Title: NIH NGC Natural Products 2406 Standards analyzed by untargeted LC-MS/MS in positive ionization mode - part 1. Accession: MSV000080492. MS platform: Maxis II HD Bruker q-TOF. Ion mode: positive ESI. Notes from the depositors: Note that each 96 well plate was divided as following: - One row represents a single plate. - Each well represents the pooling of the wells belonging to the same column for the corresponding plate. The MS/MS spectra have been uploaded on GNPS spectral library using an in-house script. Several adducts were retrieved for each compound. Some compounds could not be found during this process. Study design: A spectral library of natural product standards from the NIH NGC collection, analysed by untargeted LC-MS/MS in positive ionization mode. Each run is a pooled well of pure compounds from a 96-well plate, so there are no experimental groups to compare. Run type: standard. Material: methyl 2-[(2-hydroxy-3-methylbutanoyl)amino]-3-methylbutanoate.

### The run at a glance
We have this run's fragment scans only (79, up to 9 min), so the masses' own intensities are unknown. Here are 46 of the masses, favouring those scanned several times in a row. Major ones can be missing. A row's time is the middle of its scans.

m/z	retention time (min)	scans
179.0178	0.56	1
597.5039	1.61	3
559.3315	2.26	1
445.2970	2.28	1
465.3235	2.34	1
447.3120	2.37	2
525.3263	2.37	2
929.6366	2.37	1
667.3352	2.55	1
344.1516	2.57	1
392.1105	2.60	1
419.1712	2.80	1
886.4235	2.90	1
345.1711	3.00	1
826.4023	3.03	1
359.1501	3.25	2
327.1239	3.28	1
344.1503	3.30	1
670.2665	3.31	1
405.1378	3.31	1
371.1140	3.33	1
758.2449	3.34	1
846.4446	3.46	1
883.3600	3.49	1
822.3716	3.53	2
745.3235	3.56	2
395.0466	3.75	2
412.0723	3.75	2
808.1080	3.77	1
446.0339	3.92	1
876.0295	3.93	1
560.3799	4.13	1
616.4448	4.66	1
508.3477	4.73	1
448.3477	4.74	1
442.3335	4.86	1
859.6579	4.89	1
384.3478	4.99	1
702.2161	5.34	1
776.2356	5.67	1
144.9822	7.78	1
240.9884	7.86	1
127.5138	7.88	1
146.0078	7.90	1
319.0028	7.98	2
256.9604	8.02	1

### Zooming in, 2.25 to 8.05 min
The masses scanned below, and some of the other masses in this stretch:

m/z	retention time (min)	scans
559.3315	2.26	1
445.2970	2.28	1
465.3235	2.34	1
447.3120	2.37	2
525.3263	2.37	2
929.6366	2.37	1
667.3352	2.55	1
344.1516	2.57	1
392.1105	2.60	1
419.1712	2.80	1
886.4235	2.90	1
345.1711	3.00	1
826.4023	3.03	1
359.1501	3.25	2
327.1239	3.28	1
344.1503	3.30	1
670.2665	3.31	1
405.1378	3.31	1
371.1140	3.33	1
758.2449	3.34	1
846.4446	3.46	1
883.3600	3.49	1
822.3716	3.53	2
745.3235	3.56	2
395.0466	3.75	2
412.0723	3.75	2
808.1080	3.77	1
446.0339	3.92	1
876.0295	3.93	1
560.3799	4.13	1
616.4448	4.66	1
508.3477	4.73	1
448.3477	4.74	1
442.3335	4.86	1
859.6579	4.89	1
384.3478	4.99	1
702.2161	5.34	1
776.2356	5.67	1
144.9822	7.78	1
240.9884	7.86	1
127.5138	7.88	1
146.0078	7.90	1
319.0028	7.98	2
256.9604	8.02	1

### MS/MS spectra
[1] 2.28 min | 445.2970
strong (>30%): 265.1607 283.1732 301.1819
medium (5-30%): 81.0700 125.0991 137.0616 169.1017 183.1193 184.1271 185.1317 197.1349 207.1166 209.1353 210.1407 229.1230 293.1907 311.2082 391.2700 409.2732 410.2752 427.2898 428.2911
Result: Tentative composition C27H41O5+.

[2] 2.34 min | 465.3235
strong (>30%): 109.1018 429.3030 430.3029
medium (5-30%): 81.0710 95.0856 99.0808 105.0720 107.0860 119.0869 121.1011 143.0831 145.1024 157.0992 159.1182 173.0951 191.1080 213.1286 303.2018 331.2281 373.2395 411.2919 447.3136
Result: Tentatively Ecdysone, CC(C(O)CCC(C)(C)O)C1CCC2(O)C3=CC(=O)C4CC(O)C(O)CC4(C)C3CCC12C or a related isomer (C27H44O6, [M+H]+).
Candidates for C27H44O6 [M+H]+, with the chance of each:
0.29 Ecdysone, CC(C(O)CCC(C)(C)O)C1CCC2(O)C3=CC(=O)C4CC(O)C(O)CC4(C)C3CCC12C
0.19 CC(C)(O)CCC(O)C(C)(O)C1CCC2C3=CC(=O)C4CC(O)C(O)CC4(C)C3CCC21C
0.05 2-Deoxy-20-hydroxyecdysone, CC(C)(O)CCC(O)C(C)(O)C1CCC2(O)C3=CC(=O)C4CC(O)CCC4(C)C3CCC12C
0.04 Ponasterone A, CC(C)CCC(O)C(C)(O)C1CCC2(O)C3=CC(=O)C4CC(O)C(O)CC4(C)C3CCC12C
0.43 none of these
Fragment ions:
81.0710 C6H9+
95.0856 C7H11+
99.0808 C6H11O+
107.0860 C8H11+
109.1018 C8H13+
119.0869 C9H11+
121.1011 C9H13+
145.1024 C11H13+
159.1182 C12H15+
173.0951 C12H13O+
191.1080 C12H15O2+
213.1286 C15H17O+
331.2281 C21H31O3+ (loss of C6H14O3)
411.2919 C27H39O3+ (loss of 3 H2O)
429.3030 C27H41O4+ (loss of 2 H2O)
447.3136 C27H43O5+ (loss of H2O)

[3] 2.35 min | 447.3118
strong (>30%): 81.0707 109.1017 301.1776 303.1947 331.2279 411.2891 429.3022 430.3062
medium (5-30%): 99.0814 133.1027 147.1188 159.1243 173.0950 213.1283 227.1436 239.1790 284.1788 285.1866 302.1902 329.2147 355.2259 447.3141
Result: Comes out with scan 2, and the two masses fit one molecule, C27H44O6, as [M+H]+ there and [M+H-H2O]+ here. Tentatively Ecdysone, CC(C(O)CCC(C)(C)O)C1CCC2(O)C3=CC(=O)C4CC(O)C(O)CC4(C)C3CCC12C (C27H44O6, [M+H-H2O]+).
Candidates for C27H44O6 [M+H-H2O]+, with the chance of each:
0.64 Ecdysone, CC(C(O)CCC(C)(C)O)C1CCC2(O)C3=CC(=O)C4CC(O)C(O)CC4(C)C3CCC12C
0.06 Ponasterone A, CC(C)CCC(O)C(C)(O)C1CCC2(O)C3=CC(=O)C4CC(O)C(O)CC4(C)C3CCC12C
0.03 2-Deoxy-20-hydroxyecdysone, CC(C)(O)CCC(O)C(C)(O)C1CCC2(O)C3=CC(=O)C4CC(O)CCC4(C)C3CCC12C
0.03 CC(C)(O)CCC(O)C(C)(O)C1CCC2C3=CC(=O)C4CC(O)C(O)CC4(C)C3CCC21C
0.24 none of these
Fragment ions:
81.0707 C6H9+
99.0814 C6H11O+
109.1017 C8H13+
133.1027 C10H13+
173.0950 C12H13O+
213.1283 C15H17O+
227.1436 C16H19O+
239.1790 C18H23+
285.1866 C19H25O2+ (loss of C8H18O3)
301.1776 C19H25O3+ (loss of C8H18O2)
303.1947 C19H27O3+ (loss of C8H16O2)
329.2147 C21H29O3+ (loss of C6H14O2)
331.2279 C21H31O3+ (loss of C6H12O2)
411.2891 C27H39O3+ (loss of 2 H2O)
429.3022 C27H41O4+ (loss of H2O)
447.3141 C27H43O5+ (precursor)

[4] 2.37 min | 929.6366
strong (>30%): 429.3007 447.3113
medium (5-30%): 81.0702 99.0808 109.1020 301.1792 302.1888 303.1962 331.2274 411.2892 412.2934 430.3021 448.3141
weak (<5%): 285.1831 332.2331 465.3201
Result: Comes out with scan 2, and together they fit one molecule, C27H44O6, as [M+H]+ there and [2M+H]+ here. The ion is then C54H89O12+.
Fragment ions:
81.0702 C6H9+
99.0808 C6H11O+
109.1020 C8H13+
285.1831 C19H25O2+
301.1792 C19H25O3+
303.1962 C19H27O3+
331.2274 C21H31O3+
411.2892 C27H39O3+
429.3007 C27H41O4+
447.3113 C27H43O5+

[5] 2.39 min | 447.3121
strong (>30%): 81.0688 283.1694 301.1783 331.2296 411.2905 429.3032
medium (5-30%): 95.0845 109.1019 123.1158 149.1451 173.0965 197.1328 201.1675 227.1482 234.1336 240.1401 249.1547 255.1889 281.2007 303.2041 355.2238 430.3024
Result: Appears at about the same time as scan 2, and the two masses fit one molecule, C27H44O6, as [M+H]+ there and [M+H-H2O]+ here. The ion is then C27H43O5+.
Candidates for C27H44O6 [M+H-H2O]+, with the chance of each:
0.11 Ecdysone, CC(C(O)CCC(C)(C)O)C1CCC2(O)C3=CC(=O)C4CC(O)C(O)CC4(C)C3CCC12C
0.89 none of these
Fragment ions:
81.0688 C6H9+
95.0845 C7H11+
109.1019 C8H13+
123.1158 C9H15+
173.0965 C12H13O+
197.1328 C15H17+
301.1783 C19H25O3+ (loss of C8H18O2)
331.2296 C21H31O3+ (loss of C6H12O2)
411.2905 C27H39O3+ (loss of 2 H2O)
429.3032 C27H41O4+ (loss of H2O)

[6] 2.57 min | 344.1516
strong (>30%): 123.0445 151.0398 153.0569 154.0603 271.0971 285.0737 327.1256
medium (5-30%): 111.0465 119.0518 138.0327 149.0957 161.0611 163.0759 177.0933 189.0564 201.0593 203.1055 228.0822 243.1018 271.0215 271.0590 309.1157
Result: Tentative composition C19H22NO5+.
Fragment ions:
123.0445 C7H7O2+
149.0957 C10H13O+ (loss of C9H9NO4)
151.0398 C8H7O3+ (loss of C11H15NO2)
161.0611 C10H9O2+ (loss of C9H13NO3)
163.0759 C10H11O2+ (loss of C9H11NO3)
189.0564 C11H9O3+ (loss of C8H13NO2)
203.1055 C13H15O2+ (loss of C6H7NO3)
228.0822 C17H10N+
243.1018 C15H15O3+ (loss of C4H7NO2)
271.0590 C15H11O5+ (loss of C4H11N)
271.0971 C16H15O4+ (loss of C3H7NO)
285.0737 C16H13O5+ (loss of C3H9N)
309.1157 C19H17O4+ (loss of H2O + NH3)
327.1256 C19H19O5+ (loss of NH3)

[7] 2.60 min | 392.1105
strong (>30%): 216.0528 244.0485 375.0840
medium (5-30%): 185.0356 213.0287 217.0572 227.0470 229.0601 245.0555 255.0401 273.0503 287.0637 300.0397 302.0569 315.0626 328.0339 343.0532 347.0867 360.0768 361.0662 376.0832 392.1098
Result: Tentative composition C20H19NNaO6+. This ion alone may not settle the call.
Fragment ions:
216.0528 C8H10NO6+ (loss of C12H9Na)
229.0601 C15H10NaO+ (loss of C5H9NO5)
245.0555 C15H10NaO2+ (loss of C5H9NO4)
273.0503 C16H10NaO3+ (loss of C4H9NO3)
347.0867 C19H16NaO5+ (loss of CH3NO)
361.0662 C19H14NaO6+ (loss of CH5N)
375.0840 C20H16NaO6+ (loss of NH3)
376.0832 C19H15NNaO6+ (loss of CH4)
392.1098 C20H19NNaO6+ (precursor)

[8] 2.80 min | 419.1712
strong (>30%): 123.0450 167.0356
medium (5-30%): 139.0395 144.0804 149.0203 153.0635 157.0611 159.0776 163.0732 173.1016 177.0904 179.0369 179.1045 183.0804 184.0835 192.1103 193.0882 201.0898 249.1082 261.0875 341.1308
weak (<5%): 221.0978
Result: Tentative composition C22H27O8+.
Fragment ions:
123.0450 C7H7O2+
139.0395 C7H7O3+
167.0356 C8H7O4+
177.0904 C11H13O2+
183.0804 C13H11O+
193.0882 C11H13O3+
201.0898 C13H13O2+
221.0978 C16H13O+ (loss of C6H14O7)

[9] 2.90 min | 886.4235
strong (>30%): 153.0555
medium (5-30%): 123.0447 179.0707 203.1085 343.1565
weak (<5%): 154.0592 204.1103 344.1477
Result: Tentative composition C46H64NO16+. This ion alone may not settle the call.
Fragment ions:
123.0447 C7H7O2+
153.0555 C8H9O3+
179.0707 C10H11O3+
203.1085 C13H15O2+
344.1477 C19H22NO5+

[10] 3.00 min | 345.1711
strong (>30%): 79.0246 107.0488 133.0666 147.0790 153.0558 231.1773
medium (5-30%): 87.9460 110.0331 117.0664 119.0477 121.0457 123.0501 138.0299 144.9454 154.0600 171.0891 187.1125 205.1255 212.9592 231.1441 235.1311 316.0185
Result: Tentative composition C20H25O5+.
Candidates for C20H24O5 [M+H]+, with the chance of each:
0.08 COC(CCc1ccc(O)cc1)CC(=O)CCc1ccc(O)c(O)c1
0.04 COc1c(O)cc(CCC(=O)CCCCc2ccc(O)cc2)cc1O (in silico)
0.88 none of these
Fragment ions:
107.0488 C7H7O+
119.0477 C8H7O+
133.0666 C9H9O+
147.0790 C10H11O+ (loss of C10H14O4)
153.0558 C8H9O3+ (loss of C12H16O2)
187.1125 C13H15O+ (loss of C7H10O4)
235.1311 C14H19O3+ (loss of C6H6O2)

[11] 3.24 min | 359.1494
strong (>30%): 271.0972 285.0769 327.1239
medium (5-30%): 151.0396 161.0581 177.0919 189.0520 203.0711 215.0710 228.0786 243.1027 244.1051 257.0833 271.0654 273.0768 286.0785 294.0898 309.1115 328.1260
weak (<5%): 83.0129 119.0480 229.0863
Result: Tentatively Aspergillusether B, CC=C(C)c1cc(O)c(C)c(O)c1Oc1cc(O)cc(C)c1C(=O)OC (C20H22O6, [M+H]+).
Candidates for C20H22O6 [M+H]+, with the chance of each:
0.59 Aspergillusether B, CC=C(C)c1cc(O)c(C)c(O)c1Oc1cc(O)cc(C)c1C(=O)OC
0.41 none of these
Fragment ions:
83.0129 C4H3O2+
119.0480 C8H7O+
151.0396 C8H7O3+
161.0581 C10H9O2+ (loss of C10H14O4)
177.0919 C11H13O2+ (loss of C9H10O4)
203.0711 C12H11O3+ (loss of C8H12O3)
215.0710 C13H11O3+ (loss of C7H12O3)
229.0863 C14H13O3+ (loss of C6H10O3)
243.1027 C15H15O3+ (loss of C5H8O3)
257.0833 C15H13O4+ (loss of C5H10O2)
271.0972 C16H15O4+ (loss of C4H8O2)
273.0768 C15H13O5+ (loss of C5H10O)
285.0769 C16H13O5+ (loss of C4H10O)
309.1115 C19H17O4+
327.1239 C19H19O5+ (loss of CH4O)

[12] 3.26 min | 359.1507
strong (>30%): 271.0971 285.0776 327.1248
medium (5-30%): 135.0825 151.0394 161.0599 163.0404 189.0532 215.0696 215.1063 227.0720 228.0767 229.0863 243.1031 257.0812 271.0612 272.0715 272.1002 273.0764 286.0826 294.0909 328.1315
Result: Tentatively Aspergillusether B, CC=C(C)c1cc(O)c(C)c(O)c1Oc1cc(O)cc(C)c1C(=O)OC (C20H22O6, [M+H]+).
Candidates for C20H22O6 [M+H]+, with the chance of each:
0.57 Aspergillusether B, CC=C(C)c1cc(O)c(C)c(O)c1Oc1cc(O)cc(C)c1C(=O)OC
0.43 none of these
Fragment ions:
151.0394 C8H7O3+
161.0599 C10H9O2+ (loss of C10H14O4)
163.0404 C9H7O3+ (loss of C11H16O3)
189.0532 C11H9O3+ (loss of C9H14O3)
215.0696 C13H11O3+ (loss of C7H12O3)
215.1063 C14H15O2+ (loss of C6H8O4)
227.0720 C14H11O3+ (loss of C6H12O3)
229.0863 C14H13O3+ (loss of C6H10O3)
243.1031 C15H15O3+ (loss of C5H8O3)
257.0812 C15H13O4+ (loss of C5H10O2)
271.0612 C15H11O5+ (loss of C5H12O)
271.0971 C16H15O4+ (loss of C4H8O2)
273.0764 C15H13O5+ (loss of C5H10O)
285.0776 C16H13O5+ (loss of C4H10O)
327.1248 C19H19O5+ (loss of CH4O)

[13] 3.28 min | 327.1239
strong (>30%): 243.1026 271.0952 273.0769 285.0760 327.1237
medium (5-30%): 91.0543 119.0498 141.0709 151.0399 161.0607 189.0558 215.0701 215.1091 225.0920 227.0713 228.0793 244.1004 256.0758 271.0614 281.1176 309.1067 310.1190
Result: [M+H]+ of C19H18O5, probably Unguinol, CC=C(C)c1cc(O)c(C)c2c1Oc1cc(O)cc(C)c1C(=O)O2.
Candidates, with the chance of each:
0.73 Unguinol, CC=C(C)c1cc(O)c(C)c2c1Oc1cc(O)cc(C)c1C(=O)O2 as [M+H]+
0.03 Unguinolic acid, CC=C(C)c1cc(O)c(C)c(O)c1Oc1cc(O)cc(C)c1C(=O)O as [M+H-H2O]+
0.24 none of these
Fragment ions:
91.0543 C7H7+
119.0498 C8H7O+
141.0709 C11H9+ (loss of C8H10O5)
151.0399 C8H7O3+ (loss of C11H12O2)
161.0607 C10H9O2+ (loss of C9H10O3)
189.0558 C11H9O3+ (loss of C8H10O2)
215.0701 C13H11O3+ (loss of C6H8O2)
215.1091 C14H15O2+ (loss of C5H4O3)
225.0920 C15H13O2+ (loss of C4H6O3)
227.0713 C14H11O3+ (loss of C5H8O2)
243.1026 C15H15O3+ (loss of C4H4O2)
271.0614 C15H11O5+ (loss of C4H8)
271.0952 C16H15O4+ (loss of C3H4O)
273.0769 C15H13O5+ (loss of C4H6)
281.1176 C18H17O3+ (loss of CH2O2)
285.0760 C16H13O5+ (loss of C3H6)
327.1237 C19H19O5+ (precursor)

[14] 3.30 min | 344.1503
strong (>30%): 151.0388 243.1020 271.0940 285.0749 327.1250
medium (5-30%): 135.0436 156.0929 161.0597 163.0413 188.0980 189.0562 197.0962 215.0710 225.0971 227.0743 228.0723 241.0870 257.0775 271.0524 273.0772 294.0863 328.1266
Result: Elutes with scan 13, and the two masses fit one molecule, C19H18O5, as [M+H]+ there and [M+NH4]+ here. [M+NH4]+ of C19H18O5, probably Unguinol, CC=C(C)c1cc(O)c(C)c2c1Oc1cc(O)cc(C)c1C(=O)O2.
Candidates for C19H18O5 [M+NH4]+, with the chance of each:
0.84 Unguinol, CC=C(C)c1cc(O)c(C)c2c1Oc1cc(O)cc(C)c1C(=O)O2
0.16 none of these
Fragment ions:
135.0436 C8H7O2+
151.0388 C8H7O3+ (loss of C11H15NO2)
161.0597 C10H9O2+ (loss of C9H13NO3)
189.0562 C11H9O3+ (loss of C8H13NO2)
197.0962 C14H13O+ (loss of C5H9NO4)
215.0710 C13H11O3+ (loss of C6H11NO2)
241.0870 C15H13O3+ (loss of C4H9NO2)
243.1020 C15H15O3+ (loss of C4H7NO2)
271.0940 C16H15O4+ (loss of C3H7NO)
273.0772 C15H13O5+ (loss of C4H9N)
285.0749 C16H13O5+ (loss of C3H9N)
327.1250 C19H19O5+ (loss of NH3)

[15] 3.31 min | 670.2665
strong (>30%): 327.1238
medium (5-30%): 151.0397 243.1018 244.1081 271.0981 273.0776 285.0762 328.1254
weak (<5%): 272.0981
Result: Elutes with scan 13, and the two masses fit one molecule, C19H18O5, as [M+H]+ there and [2M+NH4]+ here. [2M+NH4]+ of C19H18O5, probably Unguinol, CC=C(C)c1cc(O)c(C)c2c1Oc1cc(O)cc(C)c1C(=O)O2. This ion alone may not settle the call.
Fragment ions:
151.0397 C8H7O3+
243.1018 C15H15O3+
271.0981 C16H15O4+
272.0981 C8H18NO9+
273.0776 C15H13O5+
285.0762 C16H13O5+
327.1238 C19H19O5+

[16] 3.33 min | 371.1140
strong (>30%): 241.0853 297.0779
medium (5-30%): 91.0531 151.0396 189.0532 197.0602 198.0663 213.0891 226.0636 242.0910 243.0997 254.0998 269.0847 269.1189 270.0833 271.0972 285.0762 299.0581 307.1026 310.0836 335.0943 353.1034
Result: Tentatively CC=C(C)c1c2c(c(C)c(O)c1C(=O)O)OC(=O)c1c(C)cc(O)cc1O2 (C20H18O7, [M+H]+).
Candidates for C20H18O7 [M+H]+, with the chance of each:
0.60 CC=C(C)c1c2c(c(C)c(O)c1C(=O)O)OC(=O)c1c(C)cc(O)cc1O2
0.40 none of these
Fragment ions:
91.0531 C7H7+
151.0396 C8H7O3+
189.0532 C11H9O3+ (loss of C9H10O4)
197.0602 C13H9O2+ (loss of C7H10O5)
213.0891 C14H13O2+ (loss of C6H6O5)
241.0853 C15H13O3+ (loss of C5H6O4)
243.0997 C15H15O3+ (loss of C5H4O4)
269.1189 C17H17O3+ (loss of C3H2O4)
271.0972 C16H15O4+ (loss of C4H4O3)
285.0762 C16H13O5+ (loss of C4H6O2)
297.0779 C17H13O5+ (loss of C3H6O2)
299.0581 C16H11O6+ (loss of C4H8O)
335.0943 C20H15O5+ (loss of 2 H2O)
353.1034 C20H17O6+ (loss of H2O)

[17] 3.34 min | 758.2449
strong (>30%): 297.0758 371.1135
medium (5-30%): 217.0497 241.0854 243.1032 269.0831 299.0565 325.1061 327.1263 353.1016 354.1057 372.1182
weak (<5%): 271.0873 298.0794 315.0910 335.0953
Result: Comes out with scan 16, and the two masses fit one molecule, C20H18O7, as [M+H]+ there and [2M+NH4]+ here. Tentatively CC=C(C)c1c2c(c(C)c(O)c1C(=O)O)OC(=O)c1c(C)cc(O)cc1O2 (C20H18O7, [2M+NH4]+). This ion alone may not settle the call.
Fragment ions:
217.0497 C12H9O4+
241.0854 C15H13O3+
243.1032 C15H15O3+
297.0758 C17H13O5+
299.0565 C16H11O6+
315.0910 C10H19O11+
325.1061 C19H17O5+
353.1016 C20H17O6+
371.1135 C20H19O7+

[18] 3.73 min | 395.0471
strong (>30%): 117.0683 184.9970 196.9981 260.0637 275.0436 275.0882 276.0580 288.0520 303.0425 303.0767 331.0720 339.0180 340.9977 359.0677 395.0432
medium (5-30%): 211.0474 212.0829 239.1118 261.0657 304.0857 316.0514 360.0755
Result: Ustin II, CC=C(C)c1c(Cl)c(O)c(C)c2c1Oc1cc(O)c(Cl)c(C)c1C(=O)O2; C19H16Cl2O5, [M+H]+. No standard was run.
Candidates for C19H16Cl2O5 [M+H]+, with the chance of each:
1.00 Ustin II, CC=C(C)c1c(Cl)c(O)c(C)c2c1Oc1cc(O)c(Cl)c(C)c1C(=O)O2
0.00 none of these
Fragment ions:
117.0683 C9H9+
196.9981 C9H6ClO3+ (loss of C10H11ClO2)
261.0657 C15H14ClO2+ (loss of C4H3ClO3)
275.0882 C15H15O5+ (loss of C4H2Cl2)
303.0425 C16H12ClO4+ (loss of C3H5ClO)
303.0767 C17H16ClO3+ (loss of C2HClO2)
331.0720 C18H16ClO4+ (loss of CHClO)
339.0180 C16H13Cl2O4+ (loss of C3H4O)
340.9977 C15H11Cl2O5+ (loss of C4H6)
359.0677 C19H16ClO5+ (loss of HCl)
395.0432 C19H17Cl2O5+ (precursor)

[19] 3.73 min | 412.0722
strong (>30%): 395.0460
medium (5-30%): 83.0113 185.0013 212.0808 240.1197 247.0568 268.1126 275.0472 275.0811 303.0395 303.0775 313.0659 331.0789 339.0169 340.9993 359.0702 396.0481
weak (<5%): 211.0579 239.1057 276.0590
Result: Comes out with scan 18, and together they fit one molecule, C19H16Cl2O5, as [M+H]+ there and [M+NH4]+ here. Tentatively Ustin II, CC=C(C)c1c(Cl)c(O)c(C)c2c1Oc1cc(O)c(Cl)c(C)c1C(=O)O2 or a related isomer (C19H16Cl2O5, [M+NH4]+).
Candidates for C19H16Cl2O5 [M+NH4]+, with the chance of each:
0.19 Ustin II, CC=C(C)c1c(Cl)c(O)c(C)c2c1Oc1cc(O)c(Cl)c(C)c1C(=O)O2
0.04 4,7-dichlorounguinol, CC=C(C)c1c(Cl)c(O)c(C)c2c1Oc1c(Cl)c(O)cc(C)c1C(=O)O2
0.77 none of these
Fragment ions:
83.0113 C4H3O2+
185.0013 C8H6ClO3+
211.0579 C10H11O5+
239.1057 C16H15O2+ (loss of C3H5Cl2NO3)
275.0811 C16H16ClO2+ (loss of C3H4ClNO3)
276.0590 C18H11ClN+
303.0395 C16H12ClO4+ (loss of C3H8ClNO)
303.0775 C17H16ClO3+ (loss of C2H4ClNO2)
313.0659 C18H14ClO3+
339.0169 C16H13Cl2O4+ (loss of C3H7NO)
340.9993 C15H11Cl2O5+ (loss of C4H9N)
395.0460 C19H17Cl2O5+ (loss of NH3)

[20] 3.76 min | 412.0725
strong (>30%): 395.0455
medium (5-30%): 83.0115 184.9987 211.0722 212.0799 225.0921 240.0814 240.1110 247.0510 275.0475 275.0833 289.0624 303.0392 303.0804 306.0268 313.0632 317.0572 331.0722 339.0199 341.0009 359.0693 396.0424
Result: Appears at about the same time as scan 18, and the two masses fit one molecule, C19H16Cl2O5, as [M+H]+ there and [M+NH4]+ here. Tentatively Ustin II, CC=C(C)c1c(Cl)c(O)c(C)c2c1Oc1cc(O)c(Cl)c(C)c1C(=O)O2 or a related isomer (C19H16Cl2O5, [M+NH4]+).
Candidates for C19H16Cl2O5 [M+NH4]+, with the chance of each:
0.19 Ustin II, CC=C(C)c1c(Cl)c(O)c(C)c2c1Oc1cc(O)c(Cl)c(C)c1C(=O)O2
0.04 4,7-dichlorounguinol, CC=C(C)c1c(Cl)c(O)c(C)c2c1Oc1c(Cl)c(O)cc(C)c1C(=O)O2
0.77 none of these
Fragment ions:
83.0115 C4H3O2+
184.9987 C8H6ClO3+
225.0921 C15H13O2+ (loss of C4H7Cl2NO3)
275.0833 C16H16ClO2+ (loss of C3H4ClNO3)
289.0624 C16H14ClO3+ (loss of C3H6ClNO2)
303.0392 C16H12ClO4+ (loss of C3H8ClNO)
303.0804 C17H16ClO3+ (loss of C2H4ClNO2)
306.0268 C12H14Cl2NO4+ (loss of C7H6O)
313.0632 C18H14ClO3+
317.0572 C17H14ClO4+ (loss of C2H6ClNO)
331.0722 C18H16ClO4+ (loss of CH4ClNO)
339.0199 C16H13Cl2O4+ (loss of C3H7NO)
395.0455 C19H17Cl2O5+ (loss of NH3)
396.0424 C18H16Cl2NO5+ (loss of CH4)

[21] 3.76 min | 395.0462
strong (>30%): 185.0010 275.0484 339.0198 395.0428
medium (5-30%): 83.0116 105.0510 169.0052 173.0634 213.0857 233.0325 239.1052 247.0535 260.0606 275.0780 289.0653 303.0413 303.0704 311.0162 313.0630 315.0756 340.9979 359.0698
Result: Ustin II, CC=C(C)c1c(Cl)c(O)c(C)c2c1Oc1cc(O)c(Cl)c(C)c1C(=O)O2; C19H16Cl2O5, [M+H]+. No standard was run. Class: Depsides and depsidones. A better scan would help confirm this.
Candidates for C19H16Cl2O5 [M+H]+, with the chance of each:
0.93 Ustin II, CC=C(C)c1c(Cl)c(O)c(C)c2c1Oc1cc(O)c(Cl)c(C)c1C(=O)O2
0.07 none of these
Fragment ions:
83.0116 C4H3O2+
169.0052 C8H6ClO2+
185.0010 C8H6ClO3+
239.1052 C16H15O2+ (loss of C3H2Cl2O3)
247.0535 C14H12ClO2+ (loss of C5H5ClO3)
275.0484 C15H12ClO3+ (loss of C4H5ClO2)
289.0653 C16H14ClO3+ (loss of C3H3ClO2)
303.0413 C16H12ClO4+ (loss of C3H5ClO)
313.0630 C18H14ClO3+ (loss of CH3ClO2)
315.0756 C18H16ClO3+ (loss of CHClO2)
339.0198 C16H13Cl2O4+ (loss of C3H4O)
340.9979 C15H11Cl2O5+ (loss of C4H6)
359.0698 C19H16ClO5+ (loss of HCl)
395.0428 C19H17Cl2O5+ (precursor)

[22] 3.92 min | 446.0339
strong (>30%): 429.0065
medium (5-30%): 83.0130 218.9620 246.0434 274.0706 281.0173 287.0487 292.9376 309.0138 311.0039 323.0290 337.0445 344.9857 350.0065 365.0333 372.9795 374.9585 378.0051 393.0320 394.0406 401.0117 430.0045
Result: Composition C19H19Cl3NO5+; not identified further. Class: Depsides and depsidones.
Fragment ions:
83.0130 C4H3O2+
218.9620 C8H5Cl2O3+
246.0434 C11H14Cl2NO+ (loss of C8H5ClO4)
287.0487 C16H12ClO3+ (loss of C3H7Cl2NO2)
344.9857 C15H12Cl3O3+ (loss of C4H7NO2)
365.0333 C18H15Cl2O4+ (loss of CH4ClNO)
372.9795 C16H12Cl3O4+ (loss of C3H7NO)
374.9585 C15H10Cl3O5+ (loss of C4H9N)
378.0051 C15H15Cl3NO4+ (loss of C4H4O)
401.0117 C18H16Cl3O4+ (loss of CH3NO)
429.0065 C19H16Cl3O5+ (loss of NH3)
430.0045 C18H15Cl3NO5+ (loss of CH4)

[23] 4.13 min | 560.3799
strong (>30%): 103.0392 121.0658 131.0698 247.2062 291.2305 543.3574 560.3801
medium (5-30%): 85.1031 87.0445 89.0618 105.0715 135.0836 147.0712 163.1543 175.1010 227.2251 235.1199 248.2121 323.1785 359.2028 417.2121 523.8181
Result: Tentatively CCCCCCCCCc1ccc(OCCOCCOCCOCCOCCOCCOCC(=O)O)cc1 or a related isomer (C29H50O9, [M+NH4]+). A better scan would help confirm this.
Candidates for C29H50O9 [M+NH4]+, with the chance of each:
0.21 CCCCCCCCCc1ccc(OCCOCCOCCOCCOCCOCCOCC(=O)O)cc1
0.08 CCC(C)CCC(CC)c1ccc(OCCOCCOCCOCCOCCOCCOCC(=O)O)cc1
0.71 none of these
Fragment ions:
87.0445 C4H7O2+
103.0392 C4H7O3+
105.0715 C8H9+
121.0658 C8H9O+
131.0698 C6H11O3+
247.2062 C17H27O+
291.2305 C19H31O2+
359.2028 C18H31O7+
417.2121 C20H33O9+ (loss of C9H21N)
543.3574 C29H51O9+ (loss of NH3)
560.3801 C29H54NO9+ (precursor)

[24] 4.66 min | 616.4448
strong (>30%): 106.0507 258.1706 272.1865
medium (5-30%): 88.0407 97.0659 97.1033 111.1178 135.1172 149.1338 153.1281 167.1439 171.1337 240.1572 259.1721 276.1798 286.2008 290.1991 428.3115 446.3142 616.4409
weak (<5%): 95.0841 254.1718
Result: Likely formula C33H61NO9 ([M+H]+, ion C33H62NO9+).
Candidates for C33H61NO9 [M+H]+, with the chance of each:
0.18 CC(C)CCCCC(O)CC(=O)OC(CCCCC(C)C)CC(=O)OC(CCCCC(C)C)CC(=O)NC(CO)C(=O)O (in silico)
0.06 CCCCCCCC(O)CC(=O)OC(CCCCCCC)CC(=O)OC(CCCCCCC)CC(=O)NC(CO)C(=O)O (in silico)
0.76 none of these
Fragment ions:
88.0407 C3H6NO2+
95.0841 C7H11+
97.0659 C6H9O+
106.0507 C3H8NO3+
111.1178 C8H15+
135.1172 C10H15+
149.1338 C11H17+
153.1281 C10H17O+
167.1439 C11H19O+
240.1572 C13H22NO3+
258.1706 C13H24NO4+
272.1865 C14H26NO4+
276.1798 C13H26NO5+
286.2008 C15H28NO4+
290.1991 C14H28NO5+
446.3142 C23H44NO7+ (loss of C10H18O2)
616.4409 C33H62NO9+ (precursor)

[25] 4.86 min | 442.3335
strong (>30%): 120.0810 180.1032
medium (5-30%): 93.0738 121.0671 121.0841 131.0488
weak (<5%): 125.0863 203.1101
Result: Likely formula C28H43NO3 ([M+H]+, ion C28H44NO3+).
Candidates for C28H43NO3 [M+H]+, with the chance of each:
0.12 CCCCCCCCCCCCCC=CC=CC(=O)NC(Cc1ccccc1)C(=O)OC (in silico)
0.88 none of these
Fragment ions:
120.0810 C8H10N+
131.0488 C9H7O+
180.1032 C10H14NO2+

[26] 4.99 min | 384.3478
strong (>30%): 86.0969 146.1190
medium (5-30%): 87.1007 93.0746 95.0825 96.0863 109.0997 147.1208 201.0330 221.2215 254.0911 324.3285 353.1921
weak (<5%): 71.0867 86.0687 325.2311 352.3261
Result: Likely formula C23H45NO3 ([M+H]+, ion C23H46NO3+).
Candidates for C23H45NO3 [M+H]+, with the chance of each:
0.17 methyl (2S)-2-(hexadecanoylamino)-4-methylpentanoate, CCCCCCCCCCCCCCCC(=O)NC(CC(C)C)C(=O)OC
0.83 none of these
Fragment ions:
71.0867 C5H11+
86.0969 C5H12N+
109.0997 C8H13+
146.1190 C7H16NO2+
324.3285 C21H42NO+ (loss of C2H4O2)

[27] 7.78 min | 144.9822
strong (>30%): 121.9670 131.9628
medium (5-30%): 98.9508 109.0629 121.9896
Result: Likely inorganic or metal-containing ion. A better scan would help confirm this.

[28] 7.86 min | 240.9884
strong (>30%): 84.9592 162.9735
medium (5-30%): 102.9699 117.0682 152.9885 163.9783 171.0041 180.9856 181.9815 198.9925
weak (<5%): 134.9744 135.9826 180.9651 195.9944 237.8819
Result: Likely inorganic or metal-containing ion.

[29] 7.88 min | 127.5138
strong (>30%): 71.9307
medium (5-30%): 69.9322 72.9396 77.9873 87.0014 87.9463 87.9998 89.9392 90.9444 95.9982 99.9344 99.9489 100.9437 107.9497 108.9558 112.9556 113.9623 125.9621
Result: Likely inorganic or metal-containing ion. A better scan would help confirm this.

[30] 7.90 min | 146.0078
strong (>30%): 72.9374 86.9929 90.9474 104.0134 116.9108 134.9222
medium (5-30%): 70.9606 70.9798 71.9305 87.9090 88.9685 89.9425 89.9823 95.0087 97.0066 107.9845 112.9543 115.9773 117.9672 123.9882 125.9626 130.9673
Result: Likely inorganic or metal-containing ion. A better scan would help confirm this.

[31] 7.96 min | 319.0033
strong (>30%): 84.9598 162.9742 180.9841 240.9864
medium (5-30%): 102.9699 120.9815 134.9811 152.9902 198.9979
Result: Likely inorganic or metal-containing ion.

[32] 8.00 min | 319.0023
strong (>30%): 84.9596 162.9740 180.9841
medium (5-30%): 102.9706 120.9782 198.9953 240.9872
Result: Likely inorganic or metal-containing ion.

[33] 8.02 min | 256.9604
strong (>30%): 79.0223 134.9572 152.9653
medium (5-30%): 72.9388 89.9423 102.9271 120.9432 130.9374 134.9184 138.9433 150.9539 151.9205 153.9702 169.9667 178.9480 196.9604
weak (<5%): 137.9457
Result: Likely inorganic or metal-containing ion.

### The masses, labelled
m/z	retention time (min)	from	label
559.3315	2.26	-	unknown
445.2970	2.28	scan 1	tentatively C27H41O5+
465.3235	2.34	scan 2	tentatively Ecdysone or an isomer, C27H44O6 [M+H]+
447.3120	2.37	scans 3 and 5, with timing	probably [M+H-H2O]+ of the molecule that gives 465.3235 (tentatively Ecdysone or an isomer)
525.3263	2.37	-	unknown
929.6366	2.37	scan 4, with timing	probably [2M+H]+ of the molecule that gives 465.3235 (tentatively Ecdysone or an isomer)
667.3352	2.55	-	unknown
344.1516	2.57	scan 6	tentatively C19H22NO5+
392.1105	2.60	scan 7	tentatively C20H19NNaO6+
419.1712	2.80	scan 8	tentatively C22H27O8+
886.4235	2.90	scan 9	tentatively C46H64NO16+
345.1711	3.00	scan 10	tentatively C20H25O5+
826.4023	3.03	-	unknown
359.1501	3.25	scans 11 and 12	tentatively Aspergillusether B, C20H22O6 [M+H]+
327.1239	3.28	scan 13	likely Unguinol, C19H18O5 [M+H]+
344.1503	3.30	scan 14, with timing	probably [M+NH4]+ of the molecule that gives 327.1239 (likely Unguinol)
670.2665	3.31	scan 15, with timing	probably [2M+NH4]+ of the molecule that gives 327.1239 (likely Unguinol)
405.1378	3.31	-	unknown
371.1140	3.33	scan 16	tentatively CC=C(C)c1c2c(c(C)c(O)c1C(=O)O)OC(=O)c1c(C)cc(O)cc1O2, C20H18O7 [M+H]+
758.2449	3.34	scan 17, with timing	probably [2M+NH4]+ of the molecule that gives 371.1140 (C20H18O7)
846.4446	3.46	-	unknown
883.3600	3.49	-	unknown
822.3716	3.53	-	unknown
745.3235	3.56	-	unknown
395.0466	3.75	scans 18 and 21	Ustin II, C19H16Cl2O5 [M+H]+
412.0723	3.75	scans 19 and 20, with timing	probably [M+NH4]+ of the molecule that gives 395.0466 (Ustin II)
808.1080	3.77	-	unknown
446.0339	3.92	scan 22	C19H19Cl3NO5+
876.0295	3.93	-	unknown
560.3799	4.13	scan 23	tentatively CCCCCCCCCc1ccc(OCCOCCOCCOCCOCCOCCOCC(=O)O)cc1 or an isomer, C29H50O9 [M+NH4]+, usually a lab contaminant
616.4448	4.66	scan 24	probably C33H61NO9 [M+H]+
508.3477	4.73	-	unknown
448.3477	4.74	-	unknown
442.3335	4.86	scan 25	probably C28H43NO3 [M+H]+
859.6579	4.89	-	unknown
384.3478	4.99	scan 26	probably C23H45NO3 [M+H]+
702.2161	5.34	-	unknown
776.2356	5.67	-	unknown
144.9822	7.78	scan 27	probably an inorganic or metal-containing ion
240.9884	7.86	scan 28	probably an inorganic or metal-containing ion
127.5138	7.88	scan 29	probably an inorganic or metal-containing ion
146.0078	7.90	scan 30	probably an inorganic or metal-containing ion
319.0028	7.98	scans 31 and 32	probably an inorganic or metal-containing ion
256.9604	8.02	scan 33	probably an inorganic or metal-containing ion

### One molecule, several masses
- At 2.34 min, 3 masses probably come from one molecule, tentatively Ecdysone or an isomer (C27H44O6): 465.3235 [M+H]+, 447.3120 [M+H-H2O]+ and 929.6366 [2M+H]+.
- At 3.28 min, 3 masses probably come from one molecule, likely Unguinol (C19H18O5): 327.1239 [M+H]+, 344.1503 [M+NH4]+ and 670.2665 [2M+NH4]+.
- At 3.33 min, 2 masses probably come from one molecule, tentatively CC=C(C)c1c2c(c(C)c(O)c1C(=O)O)OC(=O)c1c(C)cc(O)cc1O2 (C20H18O7): 371.1140 [M+H]+ and 758.2449 [2M+NH4]+.
- At 3.75 min, 2 masses probably come from one molecule, Ustin II (C19H16Cl2O5): 395.0466 [M+H]+ and 412.0723 [M+NH4]+.